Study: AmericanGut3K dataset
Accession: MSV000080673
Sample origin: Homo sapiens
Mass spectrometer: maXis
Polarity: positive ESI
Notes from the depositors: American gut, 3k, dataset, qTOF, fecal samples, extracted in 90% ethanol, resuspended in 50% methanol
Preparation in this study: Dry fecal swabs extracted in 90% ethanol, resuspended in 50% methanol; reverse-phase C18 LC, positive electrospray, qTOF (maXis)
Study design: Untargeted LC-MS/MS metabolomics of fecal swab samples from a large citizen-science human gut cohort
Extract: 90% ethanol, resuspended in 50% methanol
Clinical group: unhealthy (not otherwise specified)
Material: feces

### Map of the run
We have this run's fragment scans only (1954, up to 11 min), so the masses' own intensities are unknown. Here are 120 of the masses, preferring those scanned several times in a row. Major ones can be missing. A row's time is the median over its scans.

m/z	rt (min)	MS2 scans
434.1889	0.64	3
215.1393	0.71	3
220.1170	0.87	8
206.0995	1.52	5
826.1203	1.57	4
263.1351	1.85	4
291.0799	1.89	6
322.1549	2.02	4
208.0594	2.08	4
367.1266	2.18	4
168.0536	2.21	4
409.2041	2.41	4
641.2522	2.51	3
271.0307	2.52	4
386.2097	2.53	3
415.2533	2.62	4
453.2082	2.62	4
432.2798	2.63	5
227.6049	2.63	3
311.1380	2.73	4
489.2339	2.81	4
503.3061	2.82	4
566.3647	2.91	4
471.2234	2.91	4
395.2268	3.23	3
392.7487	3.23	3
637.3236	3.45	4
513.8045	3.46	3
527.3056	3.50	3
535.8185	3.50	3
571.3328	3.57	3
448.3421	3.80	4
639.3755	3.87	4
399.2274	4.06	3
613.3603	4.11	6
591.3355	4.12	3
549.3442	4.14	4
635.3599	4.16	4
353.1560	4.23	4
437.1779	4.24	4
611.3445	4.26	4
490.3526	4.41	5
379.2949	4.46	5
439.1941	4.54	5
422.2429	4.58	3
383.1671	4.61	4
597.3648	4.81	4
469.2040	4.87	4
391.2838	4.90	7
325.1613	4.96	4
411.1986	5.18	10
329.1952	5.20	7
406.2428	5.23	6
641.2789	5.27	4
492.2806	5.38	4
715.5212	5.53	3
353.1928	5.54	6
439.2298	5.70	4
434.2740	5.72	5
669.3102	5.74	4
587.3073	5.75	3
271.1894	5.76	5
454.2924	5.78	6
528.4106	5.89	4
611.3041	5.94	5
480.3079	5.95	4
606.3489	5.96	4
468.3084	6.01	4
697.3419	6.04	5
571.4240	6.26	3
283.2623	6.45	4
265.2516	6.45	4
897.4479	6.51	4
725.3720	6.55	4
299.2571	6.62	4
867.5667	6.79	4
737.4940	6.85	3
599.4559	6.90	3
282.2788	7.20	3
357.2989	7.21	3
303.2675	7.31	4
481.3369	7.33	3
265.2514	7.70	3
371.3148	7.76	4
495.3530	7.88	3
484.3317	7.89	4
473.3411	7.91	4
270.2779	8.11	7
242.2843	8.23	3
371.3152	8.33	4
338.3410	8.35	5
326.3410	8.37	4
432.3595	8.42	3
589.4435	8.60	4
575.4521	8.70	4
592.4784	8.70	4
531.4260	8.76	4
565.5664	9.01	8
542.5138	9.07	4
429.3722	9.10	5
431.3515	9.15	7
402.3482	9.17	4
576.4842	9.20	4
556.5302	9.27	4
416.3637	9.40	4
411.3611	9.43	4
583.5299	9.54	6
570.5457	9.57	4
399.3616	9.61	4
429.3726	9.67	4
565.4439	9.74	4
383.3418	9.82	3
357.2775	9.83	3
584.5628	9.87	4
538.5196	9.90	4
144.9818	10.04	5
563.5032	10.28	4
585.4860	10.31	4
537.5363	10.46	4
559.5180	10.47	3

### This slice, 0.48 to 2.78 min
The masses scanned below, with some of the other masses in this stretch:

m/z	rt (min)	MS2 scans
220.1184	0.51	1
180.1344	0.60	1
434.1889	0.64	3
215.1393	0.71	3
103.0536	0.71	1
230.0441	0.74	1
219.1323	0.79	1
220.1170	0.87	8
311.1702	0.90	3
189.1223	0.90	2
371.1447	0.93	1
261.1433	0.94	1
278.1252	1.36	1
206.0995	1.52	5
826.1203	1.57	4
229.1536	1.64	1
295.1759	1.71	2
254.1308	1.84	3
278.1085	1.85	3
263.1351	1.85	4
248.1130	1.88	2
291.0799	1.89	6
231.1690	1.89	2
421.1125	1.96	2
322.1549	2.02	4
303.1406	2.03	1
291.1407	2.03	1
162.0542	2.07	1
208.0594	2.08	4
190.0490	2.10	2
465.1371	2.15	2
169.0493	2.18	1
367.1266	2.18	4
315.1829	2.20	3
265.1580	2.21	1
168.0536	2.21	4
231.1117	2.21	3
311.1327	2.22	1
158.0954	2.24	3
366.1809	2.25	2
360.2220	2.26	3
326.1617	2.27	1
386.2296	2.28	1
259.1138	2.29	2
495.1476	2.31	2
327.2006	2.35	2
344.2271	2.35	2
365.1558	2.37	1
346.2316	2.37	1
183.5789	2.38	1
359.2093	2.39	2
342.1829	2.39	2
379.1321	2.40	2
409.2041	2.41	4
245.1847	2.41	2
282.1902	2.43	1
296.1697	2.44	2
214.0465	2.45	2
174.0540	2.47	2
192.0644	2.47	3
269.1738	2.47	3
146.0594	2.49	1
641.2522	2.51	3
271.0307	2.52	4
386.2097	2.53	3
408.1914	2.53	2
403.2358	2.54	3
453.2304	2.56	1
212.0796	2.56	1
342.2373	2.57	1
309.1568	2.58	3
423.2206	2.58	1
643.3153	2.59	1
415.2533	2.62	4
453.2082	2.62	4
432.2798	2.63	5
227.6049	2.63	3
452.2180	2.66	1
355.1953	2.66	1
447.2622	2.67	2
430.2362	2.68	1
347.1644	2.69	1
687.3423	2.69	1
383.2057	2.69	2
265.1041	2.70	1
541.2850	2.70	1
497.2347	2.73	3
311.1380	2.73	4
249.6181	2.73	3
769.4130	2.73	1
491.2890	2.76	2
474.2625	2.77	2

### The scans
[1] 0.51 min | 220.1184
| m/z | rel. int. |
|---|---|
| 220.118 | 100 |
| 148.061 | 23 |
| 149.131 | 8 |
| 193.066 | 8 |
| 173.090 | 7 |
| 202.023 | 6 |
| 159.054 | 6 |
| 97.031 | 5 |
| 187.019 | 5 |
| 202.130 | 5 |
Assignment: Best ion formula, uncertain: C10H14N5O+. A better scan would help confirm this.

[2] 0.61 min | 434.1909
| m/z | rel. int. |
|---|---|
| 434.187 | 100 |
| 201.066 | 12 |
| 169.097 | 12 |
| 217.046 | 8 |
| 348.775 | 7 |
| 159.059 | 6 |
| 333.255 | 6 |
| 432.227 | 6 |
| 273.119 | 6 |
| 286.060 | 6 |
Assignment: Best ion formula, uncertain: C25H28N3O2S+. A better scan would help confirm this.

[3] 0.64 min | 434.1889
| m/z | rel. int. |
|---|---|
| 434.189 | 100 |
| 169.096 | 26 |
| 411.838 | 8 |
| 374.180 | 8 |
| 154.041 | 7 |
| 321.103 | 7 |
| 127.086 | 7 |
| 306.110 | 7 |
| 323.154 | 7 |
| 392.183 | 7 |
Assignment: Tentatively Brexpiprazole, O=c1ccc2ccc(OCCCCN3CCN(c4cccc5sccc45)CC3)cc2[nH]1 (C25H27N3O2S, [M+H]+). A better scan would help confirm this.
Ranked candidates for C25H27N3O2S [M+H]+:
Brexpiprazole, O=c1ccc2ccc(OCCCCN3CCN(c4cccc5sccc45)CC3)cc2[nH]1: 57%
not listed: 43%
Annotated peaks:
127.086 C6H11N2O+
154.041 C11H6O+•
169.096 C8H13N2O2+
321.103 C19H17N2OS+ (loss of C6H11NO)
323.154 C23H19N2+
374.180 C24H26N2S+•
434.189 C25H28N3O2S+ (precursor)

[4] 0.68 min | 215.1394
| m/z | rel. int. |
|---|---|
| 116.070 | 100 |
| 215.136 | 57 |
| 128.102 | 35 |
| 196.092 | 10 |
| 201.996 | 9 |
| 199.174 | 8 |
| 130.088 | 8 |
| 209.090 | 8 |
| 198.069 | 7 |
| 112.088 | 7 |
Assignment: By mass alone: 116.070 C5H10NO2+. No confident formula. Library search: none.

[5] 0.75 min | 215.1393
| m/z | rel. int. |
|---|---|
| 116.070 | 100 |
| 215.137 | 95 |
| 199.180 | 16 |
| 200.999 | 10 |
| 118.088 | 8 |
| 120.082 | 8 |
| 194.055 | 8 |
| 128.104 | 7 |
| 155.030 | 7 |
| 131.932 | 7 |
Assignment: C10H19N2O3+; most likely C10H18N2O3 as [M+H]+. No structure assigned. Likely class: Carboxylic acids and derivatives. A better scan would help confirm this.
Annotated peaks:
116.070 C5H10NO2+ (loss of C5H9NO)
215.137 C10H19N2O3+ (precursor)

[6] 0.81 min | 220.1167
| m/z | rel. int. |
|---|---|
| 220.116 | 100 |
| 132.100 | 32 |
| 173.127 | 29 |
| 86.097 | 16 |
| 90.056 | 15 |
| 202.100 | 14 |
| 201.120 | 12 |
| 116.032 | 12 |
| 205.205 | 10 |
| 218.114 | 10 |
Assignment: Best ion formula, uncertain: C9H18NO5+.

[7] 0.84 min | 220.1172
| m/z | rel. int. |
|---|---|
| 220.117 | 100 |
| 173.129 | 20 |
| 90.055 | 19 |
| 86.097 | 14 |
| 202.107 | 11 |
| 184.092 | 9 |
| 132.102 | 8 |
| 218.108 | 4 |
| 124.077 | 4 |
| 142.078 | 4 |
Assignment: The ion is C9H18NO5+.

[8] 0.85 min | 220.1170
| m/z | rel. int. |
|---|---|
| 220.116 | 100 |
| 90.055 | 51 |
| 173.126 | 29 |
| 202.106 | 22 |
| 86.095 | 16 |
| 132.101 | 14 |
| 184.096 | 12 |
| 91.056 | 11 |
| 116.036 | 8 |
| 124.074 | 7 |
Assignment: Tentatively pantothenic acid, CC(C)(CO)C(O)C(=O)NCCC(=O)O (C9H17NO5, [M+H]+).
Ranked candidates for C9H17NO5 [M+H]+:
pantothenic acid, CC(C)(CO)C(O)C(=O)NCCC(=O)O: 58%
not listed: 42%
Annotated peaks:
86.095 C5H12N+ (loss of C4H6O5)
90.055 C3H8NO2+ (loss of C6H10O3)
124.074 C7H10NO+
132.101 C6H14NO2+ (loss of C3H4O3)
184.096 C9H14NO3+ (loss of 2 H2O)
202.106 C9H16NO4+ (loss of H2O)
220.116 C9H18NO5+ (precursor)

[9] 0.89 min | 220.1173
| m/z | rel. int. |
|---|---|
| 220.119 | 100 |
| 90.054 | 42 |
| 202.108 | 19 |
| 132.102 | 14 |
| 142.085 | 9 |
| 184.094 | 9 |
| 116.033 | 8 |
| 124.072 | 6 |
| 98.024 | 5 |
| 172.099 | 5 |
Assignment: Ranked ion formulas (unconfirmed): C9H18NO5+ 0.92. The first would be C9H17NO5 as [M+H]+. Assuming C9H18NO5+: assigned ions: 202.108 C9H16NO4+, 142.085 C7H12NO2+, 132.102 C6H14NO2+, 98.024 C4H4NO2+, 90.054 C3H8NO2+. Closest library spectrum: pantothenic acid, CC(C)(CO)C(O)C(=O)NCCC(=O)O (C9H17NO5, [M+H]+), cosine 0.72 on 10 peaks; too weak to name it.

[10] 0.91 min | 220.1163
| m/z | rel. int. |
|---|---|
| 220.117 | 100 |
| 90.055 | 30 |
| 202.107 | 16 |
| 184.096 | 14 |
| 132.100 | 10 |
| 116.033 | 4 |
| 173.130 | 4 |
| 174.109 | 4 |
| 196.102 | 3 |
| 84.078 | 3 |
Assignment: Tentatively pantothenic acid, CC(C)(CO)C(O)C(=O)NCCC(=O)O (C9H17NO5, [M+H]+).
Ranked candidates for C9H17NO5 [M+H]+:
pantothenic acid, CC(C)(CO)C(O)C(=O)NCCC(=O)O: 58%
2-[(2,4-dihydroxy-3,3-dimethylbutanoyl)amino]propanoic acid, CC(NC(=O)C(O)C(C)(C)CO)C(=O)O: 3%
not listed: 39%
Annotated peaks:
90.055 C3H8NO2+ (loss of C6H10O3)
116.033 C4H6NO3+ (loss of C5H12O2)
184.096 C9H14NO3+ (loss of 2 H2O)
202.107 C9H16NO4+ (loss of H2O)
220.117 C9H18NO5+ (precursor)

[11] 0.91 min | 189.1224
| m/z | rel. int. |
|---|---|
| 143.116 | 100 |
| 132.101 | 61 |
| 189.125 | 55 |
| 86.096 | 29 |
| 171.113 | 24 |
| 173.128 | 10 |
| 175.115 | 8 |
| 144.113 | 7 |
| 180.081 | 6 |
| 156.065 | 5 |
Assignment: Precursor loses CH2O2 to 143.116. By mass alone: 86.096 C5H12N+. No confident formula. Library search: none.

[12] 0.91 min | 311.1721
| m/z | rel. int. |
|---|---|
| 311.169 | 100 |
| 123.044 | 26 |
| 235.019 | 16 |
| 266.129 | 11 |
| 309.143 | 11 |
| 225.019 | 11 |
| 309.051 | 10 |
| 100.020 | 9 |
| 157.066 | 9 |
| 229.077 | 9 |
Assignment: Best ion formula, uncertain: C17H24N2NaO2+. Another ion of the same compound would help confirm this.

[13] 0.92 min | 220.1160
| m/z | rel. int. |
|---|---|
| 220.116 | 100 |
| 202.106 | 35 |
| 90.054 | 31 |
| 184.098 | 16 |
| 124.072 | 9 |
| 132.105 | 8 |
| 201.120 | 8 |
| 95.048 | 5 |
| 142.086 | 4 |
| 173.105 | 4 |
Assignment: Likely pantothenic acid, CC(C)(CO)C(O)C(=O)NCCC(=O)O (C9H17NO5, [M+H]+). Likely class: Organooxygen compounds. A better scan would help confirm this.
Ranked candidates for C9H17NO5 [M+H]+:
pantothenic acid, CC(C)(CO)C(O)C(=O)NCCC(=O)O: 87%
not listed: 13%
Annotated peaks:
90.054 C3H8NO2+ (loss of C6H10O3)
95.048 C6H7O+
142.086 C7H12NO2+ (loss of C2H6O3)
202.106 C9H16NO4+ (loss of H2O)
220.116 C9H18NO5+ (precursor)

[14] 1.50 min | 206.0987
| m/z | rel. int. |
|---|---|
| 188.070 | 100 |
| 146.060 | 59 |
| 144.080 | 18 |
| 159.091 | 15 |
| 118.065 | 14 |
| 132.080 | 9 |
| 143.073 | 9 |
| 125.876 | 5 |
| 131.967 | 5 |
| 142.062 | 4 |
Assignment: By mass alone: 144.080 C10H10N+, 132.080 C9H10N+, 118.065 C8H8N+. No confident formula. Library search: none.

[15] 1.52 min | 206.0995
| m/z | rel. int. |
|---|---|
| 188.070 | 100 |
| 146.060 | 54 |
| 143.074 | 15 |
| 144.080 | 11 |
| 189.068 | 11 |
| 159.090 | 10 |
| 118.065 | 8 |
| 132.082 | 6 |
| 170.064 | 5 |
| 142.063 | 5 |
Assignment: By mass alone: 144.080 C10H10N+, 118.065 C8H8N+. No confident formula. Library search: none.

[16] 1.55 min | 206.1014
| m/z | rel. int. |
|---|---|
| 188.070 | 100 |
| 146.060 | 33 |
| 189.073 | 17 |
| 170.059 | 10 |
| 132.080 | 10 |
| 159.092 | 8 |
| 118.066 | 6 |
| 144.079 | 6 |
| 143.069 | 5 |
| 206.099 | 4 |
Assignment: Best ion formula, uncertain: C8H16NO5+. Another ion of the same compound would help confirm this.

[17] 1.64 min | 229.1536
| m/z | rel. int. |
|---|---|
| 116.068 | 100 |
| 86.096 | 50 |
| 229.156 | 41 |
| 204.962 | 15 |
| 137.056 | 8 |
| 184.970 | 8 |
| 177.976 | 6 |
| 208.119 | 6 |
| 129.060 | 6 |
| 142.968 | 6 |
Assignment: The ion is C11H21N2O3+. A better scan would help confirm this. Some main peaks are unassigned, so the spectrum may be mixed.

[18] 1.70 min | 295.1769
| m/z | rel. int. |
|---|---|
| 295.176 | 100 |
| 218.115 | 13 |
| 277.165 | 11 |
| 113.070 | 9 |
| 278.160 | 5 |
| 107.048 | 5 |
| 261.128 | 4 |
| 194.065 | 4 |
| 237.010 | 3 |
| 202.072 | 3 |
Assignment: Precursor loses H2O to 277.165. Ranked ion formulas (unconfirmed): C14H23N4O3+ 0.51. The first would be C14H22N4O3 as [M+H]+. Assuming C14H23N4O3+: peaks explained: 277.165 C14H21N4O2+, 113.070 C5H9N2O+, 107.048 C7H7O+. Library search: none.

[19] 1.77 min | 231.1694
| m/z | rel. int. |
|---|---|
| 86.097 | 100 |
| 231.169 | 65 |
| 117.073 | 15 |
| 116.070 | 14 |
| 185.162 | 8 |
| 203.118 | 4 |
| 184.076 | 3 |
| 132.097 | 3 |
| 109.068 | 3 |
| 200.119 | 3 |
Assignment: C11H23N2O3+; most likely C11H22N2O3 as [M+H]+. No structure assigned. Likely class: Carboxylic acids and derivatives. A better scan would help confirm this.
Annotated peaks:
86.097 C5H12N+ (loss of C6H11NO3)
116.070 C5H10NO2+ (loss of C6H13NO)
231.169 C11H23N2O3+ (precursor)

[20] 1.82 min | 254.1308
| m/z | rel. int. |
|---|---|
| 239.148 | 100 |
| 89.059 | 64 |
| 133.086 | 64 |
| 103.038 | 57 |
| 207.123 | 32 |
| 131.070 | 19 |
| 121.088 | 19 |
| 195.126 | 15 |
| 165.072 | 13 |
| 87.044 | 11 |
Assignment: Likely magnesium adduct ion: MgC8H21N3O3Na+.

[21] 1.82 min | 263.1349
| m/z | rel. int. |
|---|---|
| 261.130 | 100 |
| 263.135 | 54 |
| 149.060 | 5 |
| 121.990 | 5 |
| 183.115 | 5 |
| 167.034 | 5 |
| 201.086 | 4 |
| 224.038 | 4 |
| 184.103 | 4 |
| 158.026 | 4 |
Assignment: Best ion formula, uncertain: C12H20N2NaO3+. Another ion of the same compound would help confirm this.

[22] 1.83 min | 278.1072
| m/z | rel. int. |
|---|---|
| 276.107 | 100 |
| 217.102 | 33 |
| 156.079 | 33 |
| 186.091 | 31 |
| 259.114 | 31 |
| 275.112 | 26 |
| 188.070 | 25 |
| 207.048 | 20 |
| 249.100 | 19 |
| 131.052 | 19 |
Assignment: No confident formula. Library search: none.

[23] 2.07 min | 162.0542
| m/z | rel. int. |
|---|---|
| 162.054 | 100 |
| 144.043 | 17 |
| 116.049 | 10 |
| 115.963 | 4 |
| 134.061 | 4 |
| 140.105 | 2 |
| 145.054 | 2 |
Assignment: The ion is C9H8NO2+. Likely class: Quinolines and derivatives. May be an in-source fragment.
Annotated peaks:
116.049 C8H6N+ (loss of CH2O2)
144.043 C9H6NO+ (loss of H2O)
162.054 C9H8NO2+ (precursor)

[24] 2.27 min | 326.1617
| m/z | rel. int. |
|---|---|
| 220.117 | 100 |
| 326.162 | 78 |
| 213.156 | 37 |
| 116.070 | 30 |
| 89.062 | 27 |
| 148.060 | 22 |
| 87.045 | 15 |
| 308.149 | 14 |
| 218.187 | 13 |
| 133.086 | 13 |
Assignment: Precursor loses H2O to 308.149. By mass alone: 116.070 C5H10NO2+. No confident formula. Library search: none.

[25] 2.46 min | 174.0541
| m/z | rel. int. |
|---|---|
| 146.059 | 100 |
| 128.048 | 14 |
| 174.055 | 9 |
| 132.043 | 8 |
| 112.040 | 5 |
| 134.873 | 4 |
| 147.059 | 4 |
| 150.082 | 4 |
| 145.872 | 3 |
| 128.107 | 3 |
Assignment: The ion is C10H8NO2+.
Annotated peaks:
128.048 C9H6N+ (loss of CH2O2)
132.043 C8H6NO+ (loss of C2H2O)
146.059 C9H8NO+ (loss of CO)
174.055 C10H8NO2+ (precursor)

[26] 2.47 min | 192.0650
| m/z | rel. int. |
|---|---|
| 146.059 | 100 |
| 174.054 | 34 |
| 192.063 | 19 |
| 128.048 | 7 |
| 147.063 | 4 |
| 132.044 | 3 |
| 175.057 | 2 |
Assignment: Likely (2-oxo-2,3-dihydro-1H-indol-3-yl)acetic acid, O=C(O)CC1C(O)=Nc2ccccc21 (C10H9NO3, [M+H]+). Likely class: Indoles and derivatives.
Ranked candidates for C10H9NO3 [M+H]+:
(2-oxo-2,3-dihydro-1H-indol-3-yl)acetic acid, O=C(O)CC1C(O)=Nc2ccccc21: 78%
4-hydroxy-1,2-dihydroquinoline-2-carboxylic acid, O=C(O)C1C=C(O)c2ccccc2N1: 3%
not listed: 19%
Annotated peaks:
128.048 C9H6N+ (loss of CH2O2 + H2O)
146.059 C9H8NO+ (loss of CH2O2)
174.054 C10H8NO2+ (loss of H2O)
192.063 C10H10NO3+ (precursor)

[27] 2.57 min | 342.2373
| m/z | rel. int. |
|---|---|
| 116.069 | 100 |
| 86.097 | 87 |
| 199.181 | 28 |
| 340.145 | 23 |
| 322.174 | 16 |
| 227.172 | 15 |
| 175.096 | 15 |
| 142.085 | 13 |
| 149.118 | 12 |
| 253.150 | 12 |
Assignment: Best ion formula, uncertain: C17H32N3O4+. A better scan would help confirm this. Some main peaks are unassigned, so the spectrum may be mixed.

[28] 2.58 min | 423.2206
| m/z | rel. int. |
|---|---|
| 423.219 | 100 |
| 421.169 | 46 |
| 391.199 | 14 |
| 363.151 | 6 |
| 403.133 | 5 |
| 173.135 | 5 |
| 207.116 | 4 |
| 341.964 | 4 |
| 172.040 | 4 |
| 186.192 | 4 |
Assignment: Best ion formula, uncertain: C26H32ClN2O+. A better scan would help confirm this.

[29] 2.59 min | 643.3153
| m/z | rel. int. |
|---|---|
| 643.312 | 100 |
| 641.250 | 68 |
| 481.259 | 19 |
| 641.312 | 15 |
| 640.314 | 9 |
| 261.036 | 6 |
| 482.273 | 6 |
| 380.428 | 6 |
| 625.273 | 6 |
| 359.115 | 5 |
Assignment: Best ion formula, uncertain: C26H52NaO16+. A better scan would help confirm this.

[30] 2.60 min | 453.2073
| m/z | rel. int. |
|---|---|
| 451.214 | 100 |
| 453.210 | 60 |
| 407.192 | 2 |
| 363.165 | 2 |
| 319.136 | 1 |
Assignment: Best ion formula, uncertain: C18H38KO10+. Another ion of the same compound would help confirm this. Some main peaks are unassigned, so the spectrum may be mixed.

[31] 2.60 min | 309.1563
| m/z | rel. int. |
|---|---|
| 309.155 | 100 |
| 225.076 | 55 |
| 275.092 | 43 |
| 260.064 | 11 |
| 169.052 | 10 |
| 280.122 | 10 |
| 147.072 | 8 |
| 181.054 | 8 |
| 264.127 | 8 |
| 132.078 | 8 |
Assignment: No confident formula. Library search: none.

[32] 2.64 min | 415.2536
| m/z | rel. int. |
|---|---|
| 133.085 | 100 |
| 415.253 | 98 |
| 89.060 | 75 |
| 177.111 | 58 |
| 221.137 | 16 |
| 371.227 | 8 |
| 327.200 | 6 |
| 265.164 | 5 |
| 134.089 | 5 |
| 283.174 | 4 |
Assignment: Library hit: Nonaethylene glycol; C18H38O10; [M+H]+; OCCOCCOCCOCCOCCOCCOCCOCCOCCO. No standard was run, so an isomer is possible. Class: Organic oxygen compounds > Organooxygen compounds.
Annotated peaks:
89.060 C4H9O2+
133.085 C6H13O3+
177.111 C8H17O4+
221.137 C10H21O5+ (loss of C8H18O5)
265.164 C12H25O6+ (loss of C6H14O4)
283.174 C12H27O7+ (loss of C6H12O3)
327.200 C14H31O8+ (loss of C4H8O2)
371.227 C16H35O9+ (loss of C2H4O)
415.253 C18H39O10+ (precursor)

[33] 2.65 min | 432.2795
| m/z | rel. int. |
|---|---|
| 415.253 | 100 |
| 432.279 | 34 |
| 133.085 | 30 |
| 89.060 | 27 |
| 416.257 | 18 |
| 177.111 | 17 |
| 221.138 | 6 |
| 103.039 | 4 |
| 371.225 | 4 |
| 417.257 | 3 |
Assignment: Elutes with scan 32, and the two masses fit one molecule, C18H38O10, as [M+H]+ there and [M+NH4]+ here. Likely Nonaethylene glycol, OCCOCCOCCOCCOCCOCCOCCOCCOCCO (C18H38O10, [M+NH4]+). Likely class: Organooxygen compounds.
Ranked candidates for C18H38O10 [M+NH4]+:
Nonaethylene glycol, OCCOCCOCCOCCOCCOCCOCCOCCOCCO: 87%
not listed: 13%
Annotated peaks:
89.060 C4H9O2+
133.085 C6H13O3+
177.111 C8H17O4+
221.138 C10H21O5+
415.253 C18H39O10+ (loss of NH3)
432.279 C18H42NO10+ (precursor)

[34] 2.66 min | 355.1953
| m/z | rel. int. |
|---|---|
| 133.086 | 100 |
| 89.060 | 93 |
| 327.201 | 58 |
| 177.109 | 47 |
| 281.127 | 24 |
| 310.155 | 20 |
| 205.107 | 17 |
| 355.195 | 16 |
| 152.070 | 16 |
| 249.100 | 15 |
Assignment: Tentatively O=C(O)CCOCCOCCOCCOCCOCCOCCO (C15H30O9, [M+H]+).
Ranked candidates for C15H30O9 [M+H]+:
O=C(O)CCOCCOCCOCCOCCOCCOCCO: 66%
not listed: 34%
Annotated peaks:
89.060 C4H9O2+
133.086 C6H13O3+
205.107 C9H17O5+ (loss of C6H14O4)
327.201 C14H31O8+ (loss of CO)
355.195 C15H31O9+ (precursor)

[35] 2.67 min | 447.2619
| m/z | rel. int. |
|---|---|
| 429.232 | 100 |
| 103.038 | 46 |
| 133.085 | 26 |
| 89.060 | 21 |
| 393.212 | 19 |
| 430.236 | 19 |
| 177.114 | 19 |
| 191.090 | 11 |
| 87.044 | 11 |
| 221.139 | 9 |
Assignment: By mass alone: 103.038 C4H7O3+, 89.060 C4H9O2+, 87.044 C4H7O2+. No confident formula. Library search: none.

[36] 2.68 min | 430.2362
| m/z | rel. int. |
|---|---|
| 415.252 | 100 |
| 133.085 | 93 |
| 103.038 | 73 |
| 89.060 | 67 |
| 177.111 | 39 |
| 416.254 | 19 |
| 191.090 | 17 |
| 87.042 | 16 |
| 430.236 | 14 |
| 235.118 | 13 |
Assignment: By mass alone: 103.038 C4H7O3+, 89.060 C4H9O2+. No confident formula. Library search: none.

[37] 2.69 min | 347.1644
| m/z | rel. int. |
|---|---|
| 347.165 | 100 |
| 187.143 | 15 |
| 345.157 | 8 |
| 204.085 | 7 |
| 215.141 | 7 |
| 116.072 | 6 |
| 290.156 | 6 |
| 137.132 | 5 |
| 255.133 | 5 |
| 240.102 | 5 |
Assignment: By mass alone: 137.132 C10H17+. No confident formula. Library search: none.

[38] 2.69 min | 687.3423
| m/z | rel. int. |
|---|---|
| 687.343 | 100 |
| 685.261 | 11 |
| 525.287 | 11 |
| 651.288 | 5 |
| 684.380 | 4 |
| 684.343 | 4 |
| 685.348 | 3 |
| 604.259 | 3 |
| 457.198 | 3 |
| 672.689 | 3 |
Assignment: Best ion formula, uncertain: C28H56NaO17+. A better scan would help confirm this.

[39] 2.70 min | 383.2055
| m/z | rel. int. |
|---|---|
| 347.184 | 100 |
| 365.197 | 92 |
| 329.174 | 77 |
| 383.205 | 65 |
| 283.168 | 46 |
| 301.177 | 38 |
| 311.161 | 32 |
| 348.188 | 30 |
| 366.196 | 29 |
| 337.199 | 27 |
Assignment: C20H31O7+; most likely C20H30O7 as [M+H]+. No structure assigned.
Annotated peaks:
283.168 C19H23O2+
301.177 C19H25O3+
311.161 C20H23O3+
329.174 C20H25O4+ (loss of 3 H2O)
337.199 C19H29O5+ (loss of CH2O2)
347.184 C20H27O5+ (loss of 2 H2O)
383.205 C20H31O7+ (precursor)

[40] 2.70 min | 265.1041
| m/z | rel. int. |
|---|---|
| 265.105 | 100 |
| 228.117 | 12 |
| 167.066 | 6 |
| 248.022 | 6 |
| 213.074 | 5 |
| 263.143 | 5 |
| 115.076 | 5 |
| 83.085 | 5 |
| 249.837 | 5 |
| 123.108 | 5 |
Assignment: The ion is C12H18NaO5+. Another ion of the same compound would help confirm this.

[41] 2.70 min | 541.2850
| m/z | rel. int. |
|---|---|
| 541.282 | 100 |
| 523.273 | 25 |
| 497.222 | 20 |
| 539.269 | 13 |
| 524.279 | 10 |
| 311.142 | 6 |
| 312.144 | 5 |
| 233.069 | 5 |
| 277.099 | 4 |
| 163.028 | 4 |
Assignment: Precursor loses H2O to 523.273. No confident formula. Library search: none.

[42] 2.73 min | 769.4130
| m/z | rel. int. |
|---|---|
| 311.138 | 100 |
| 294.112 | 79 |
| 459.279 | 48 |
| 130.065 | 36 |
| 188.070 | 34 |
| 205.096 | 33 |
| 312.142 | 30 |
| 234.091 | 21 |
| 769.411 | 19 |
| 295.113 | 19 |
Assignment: By mass alone: 130.065 C9H8N+. No confident formula. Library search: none.

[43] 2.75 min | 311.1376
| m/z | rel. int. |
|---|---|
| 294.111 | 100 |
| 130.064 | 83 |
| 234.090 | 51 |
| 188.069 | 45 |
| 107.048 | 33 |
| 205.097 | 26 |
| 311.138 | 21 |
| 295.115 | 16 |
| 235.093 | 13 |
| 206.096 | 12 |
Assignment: The ion is C18H19N2O3+.
Annotated peaks:
107.048 C7H7O+
130.064 C9H8N+ (loss of C9H11NO3)
188.069 C11H10NO2+ (loss of C7H9NO)
205.097 C11H13N2O2+ (loss of C7H6O)
206.096 C15H12N+ (loss of C3H7NO3)
234.090 C16H12NO+ (loss of C2H7NO2)
294.111 C18H16NO3+ (loss of NH3)
311.138 C18H19N2O3+ (precursor)

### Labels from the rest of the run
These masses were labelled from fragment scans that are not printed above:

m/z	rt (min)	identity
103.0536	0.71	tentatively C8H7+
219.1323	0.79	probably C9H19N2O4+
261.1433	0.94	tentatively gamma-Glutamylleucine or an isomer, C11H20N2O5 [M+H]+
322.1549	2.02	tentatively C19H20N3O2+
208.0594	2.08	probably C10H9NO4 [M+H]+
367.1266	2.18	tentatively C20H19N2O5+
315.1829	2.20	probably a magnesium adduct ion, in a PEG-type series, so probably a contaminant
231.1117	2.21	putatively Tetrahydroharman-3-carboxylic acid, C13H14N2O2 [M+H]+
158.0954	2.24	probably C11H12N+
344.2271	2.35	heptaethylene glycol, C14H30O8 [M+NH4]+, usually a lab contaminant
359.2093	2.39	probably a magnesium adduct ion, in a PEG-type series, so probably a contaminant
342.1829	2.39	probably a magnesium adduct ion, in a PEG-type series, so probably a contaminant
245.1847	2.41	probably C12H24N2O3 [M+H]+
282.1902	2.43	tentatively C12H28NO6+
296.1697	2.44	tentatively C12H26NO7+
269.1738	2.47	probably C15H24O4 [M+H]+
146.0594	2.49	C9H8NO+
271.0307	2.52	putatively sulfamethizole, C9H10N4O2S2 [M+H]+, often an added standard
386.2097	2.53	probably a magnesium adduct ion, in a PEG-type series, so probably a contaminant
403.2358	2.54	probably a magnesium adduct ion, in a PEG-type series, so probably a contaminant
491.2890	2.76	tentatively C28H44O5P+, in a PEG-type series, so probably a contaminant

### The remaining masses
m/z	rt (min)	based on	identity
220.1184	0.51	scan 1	tentatively C10H14N5O+
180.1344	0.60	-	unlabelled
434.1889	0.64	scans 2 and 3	tentatively Brexpiprazole, C25H27N3O2S [M+H]+
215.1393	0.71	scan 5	probably C10H18N2O3 [M+H]+
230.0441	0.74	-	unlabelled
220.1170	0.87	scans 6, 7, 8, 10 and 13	likely pantothenic acid, C9H17NO5 [M+H]+
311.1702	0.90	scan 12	tentatively C17H24N2NaO2+
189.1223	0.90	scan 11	unlabelled
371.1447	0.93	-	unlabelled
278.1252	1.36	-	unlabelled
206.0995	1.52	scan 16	tentatively C8H16NO5+
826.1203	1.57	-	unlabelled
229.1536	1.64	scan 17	probably C11H21N2O3+ (the spectrum may be mixed)
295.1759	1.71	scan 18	unlabelled
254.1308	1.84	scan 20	probably a magnesium adduct ion
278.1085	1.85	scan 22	unlabelled
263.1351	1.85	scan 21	tentatively C12H20N2NaO3+
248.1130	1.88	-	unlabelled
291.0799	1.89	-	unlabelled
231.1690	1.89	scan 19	probably C11H22N2O3 [M+H]+
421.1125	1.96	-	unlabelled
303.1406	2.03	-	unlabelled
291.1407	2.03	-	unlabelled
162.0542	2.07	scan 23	C9H8NO2+
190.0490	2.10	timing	probably [M+H-H2O]+ of the molecule that gives 208.0594 (C10H9NO4)
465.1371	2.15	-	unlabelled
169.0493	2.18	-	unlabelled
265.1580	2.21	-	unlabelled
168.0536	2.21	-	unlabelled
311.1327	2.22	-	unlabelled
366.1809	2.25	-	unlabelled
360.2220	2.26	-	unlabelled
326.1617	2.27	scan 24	unlabelled
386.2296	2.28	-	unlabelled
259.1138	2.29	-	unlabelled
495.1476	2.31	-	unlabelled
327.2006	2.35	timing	probably [M+H]+ of the molecule that gives 344.2271 (heptaethylene glycol), usually a lab contaminant
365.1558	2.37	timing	probably [M+K]+ of the molecule that gives 344.2271 (heptaethylene glycol), usually a lab contaminant
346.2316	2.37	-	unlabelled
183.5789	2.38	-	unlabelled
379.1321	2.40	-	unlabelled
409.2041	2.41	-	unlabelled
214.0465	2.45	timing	probably [M+Na]+ of the molecule that gives 192.0644 (likely (2-oxo-2,3-dihydro-1H-indol-3-yl)acetic acid)
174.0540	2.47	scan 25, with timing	probably [M+H-H2O]+ of the molecule that gives 192.0644 (likely (2-oxo-2,3-dihydro-1H-indol-3-yl)acetic acid)
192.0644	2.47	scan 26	likely (2-oxo-2,3-dihydro-1H-indol-3-yl)acetic acid, C10H9NO3 [M+H]+
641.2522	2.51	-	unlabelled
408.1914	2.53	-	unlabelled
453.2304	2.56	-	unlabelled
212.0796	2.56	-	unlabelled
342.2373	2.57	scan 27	tentatively C17H32N3O4+ (the spectrum may be mixed)
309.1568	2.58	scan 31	unlabelled
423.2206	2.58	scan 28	tentatively C26H32ClN2O+
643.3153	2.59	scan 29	tentatively C26H52NaO16+
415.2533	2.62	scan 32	putatively Nonaethylene glycol, C18H38O10 [M+H]+, usually a lab contaminant
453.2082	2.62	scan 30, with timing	probably [M+K]+ of the molecule that gives 415.2533 (putatively Nonaethylene glycol), usually a lab contaminant
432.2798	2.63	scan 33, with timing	probably [M+NH4]+ of the molecule that gives 415.2533 (putatively Nonaethylene glycol), usually a lab contaminant
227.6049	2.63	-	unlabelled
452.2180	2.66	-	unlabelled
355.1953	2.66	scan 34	tentatively O=C(O)CCOCCOCCOCCOCCOCCOCCO, C15H30O9 [M+H]+, usually a lab contaminant
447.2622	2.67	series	likely an ethoxylated polymer, one of a series with steps of C2H4O
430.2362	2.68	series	likely an ethoxylated polymer, one of a series with steps of C2H4O
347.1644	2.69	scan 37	unlabelled
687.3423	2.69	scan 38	tentatively C28H56NaO17+
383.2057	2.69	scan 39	probably C20H30O7 [M+H]+
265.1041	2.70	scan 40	probably C12H18NaO5+
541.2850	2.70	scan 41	unlabelled
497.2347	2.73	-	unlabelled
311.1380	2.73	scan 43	C18H19N2O3+
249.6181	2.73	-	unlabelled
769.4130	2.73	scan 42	unlabelled
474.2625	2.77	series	likely an ethoxylated polymer, one of a series with steps of C2H4O

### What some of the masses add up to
- At 2.08 min, 2 masses probably come from one molecule, C10H9NO4: 208.0594 [M+H]+ and 190.0490 [M+H-H2O]+.
- At 2.35 min, 3 masses probably come from one molecule, heptaethylene glycol (C14H30O8), usually a lab contaminant: 344.2271 [M+NH4]+, 327.2006 [M+H]+ and 365.1558 [M+K]+.
- At 2.47 min, 3 masses probably come from one molecule, likely (2-oxo-2,3-dihydro-1H-indol-3-yl)acetic acid (C10H9NO3): 192.0644 [M+H]+, 214.0465 [M+Na]+ and 174.0540 [M+H-H2O]+.
- At 2.62 min, 3 masses probably come from one molecule, putatively Nonaethylene glycol (C18H38O10), usually a lab contaminant: 415.2533 [M+H]+, 432.2798 [M+NH4]+ and 453.2082 [M+K]+.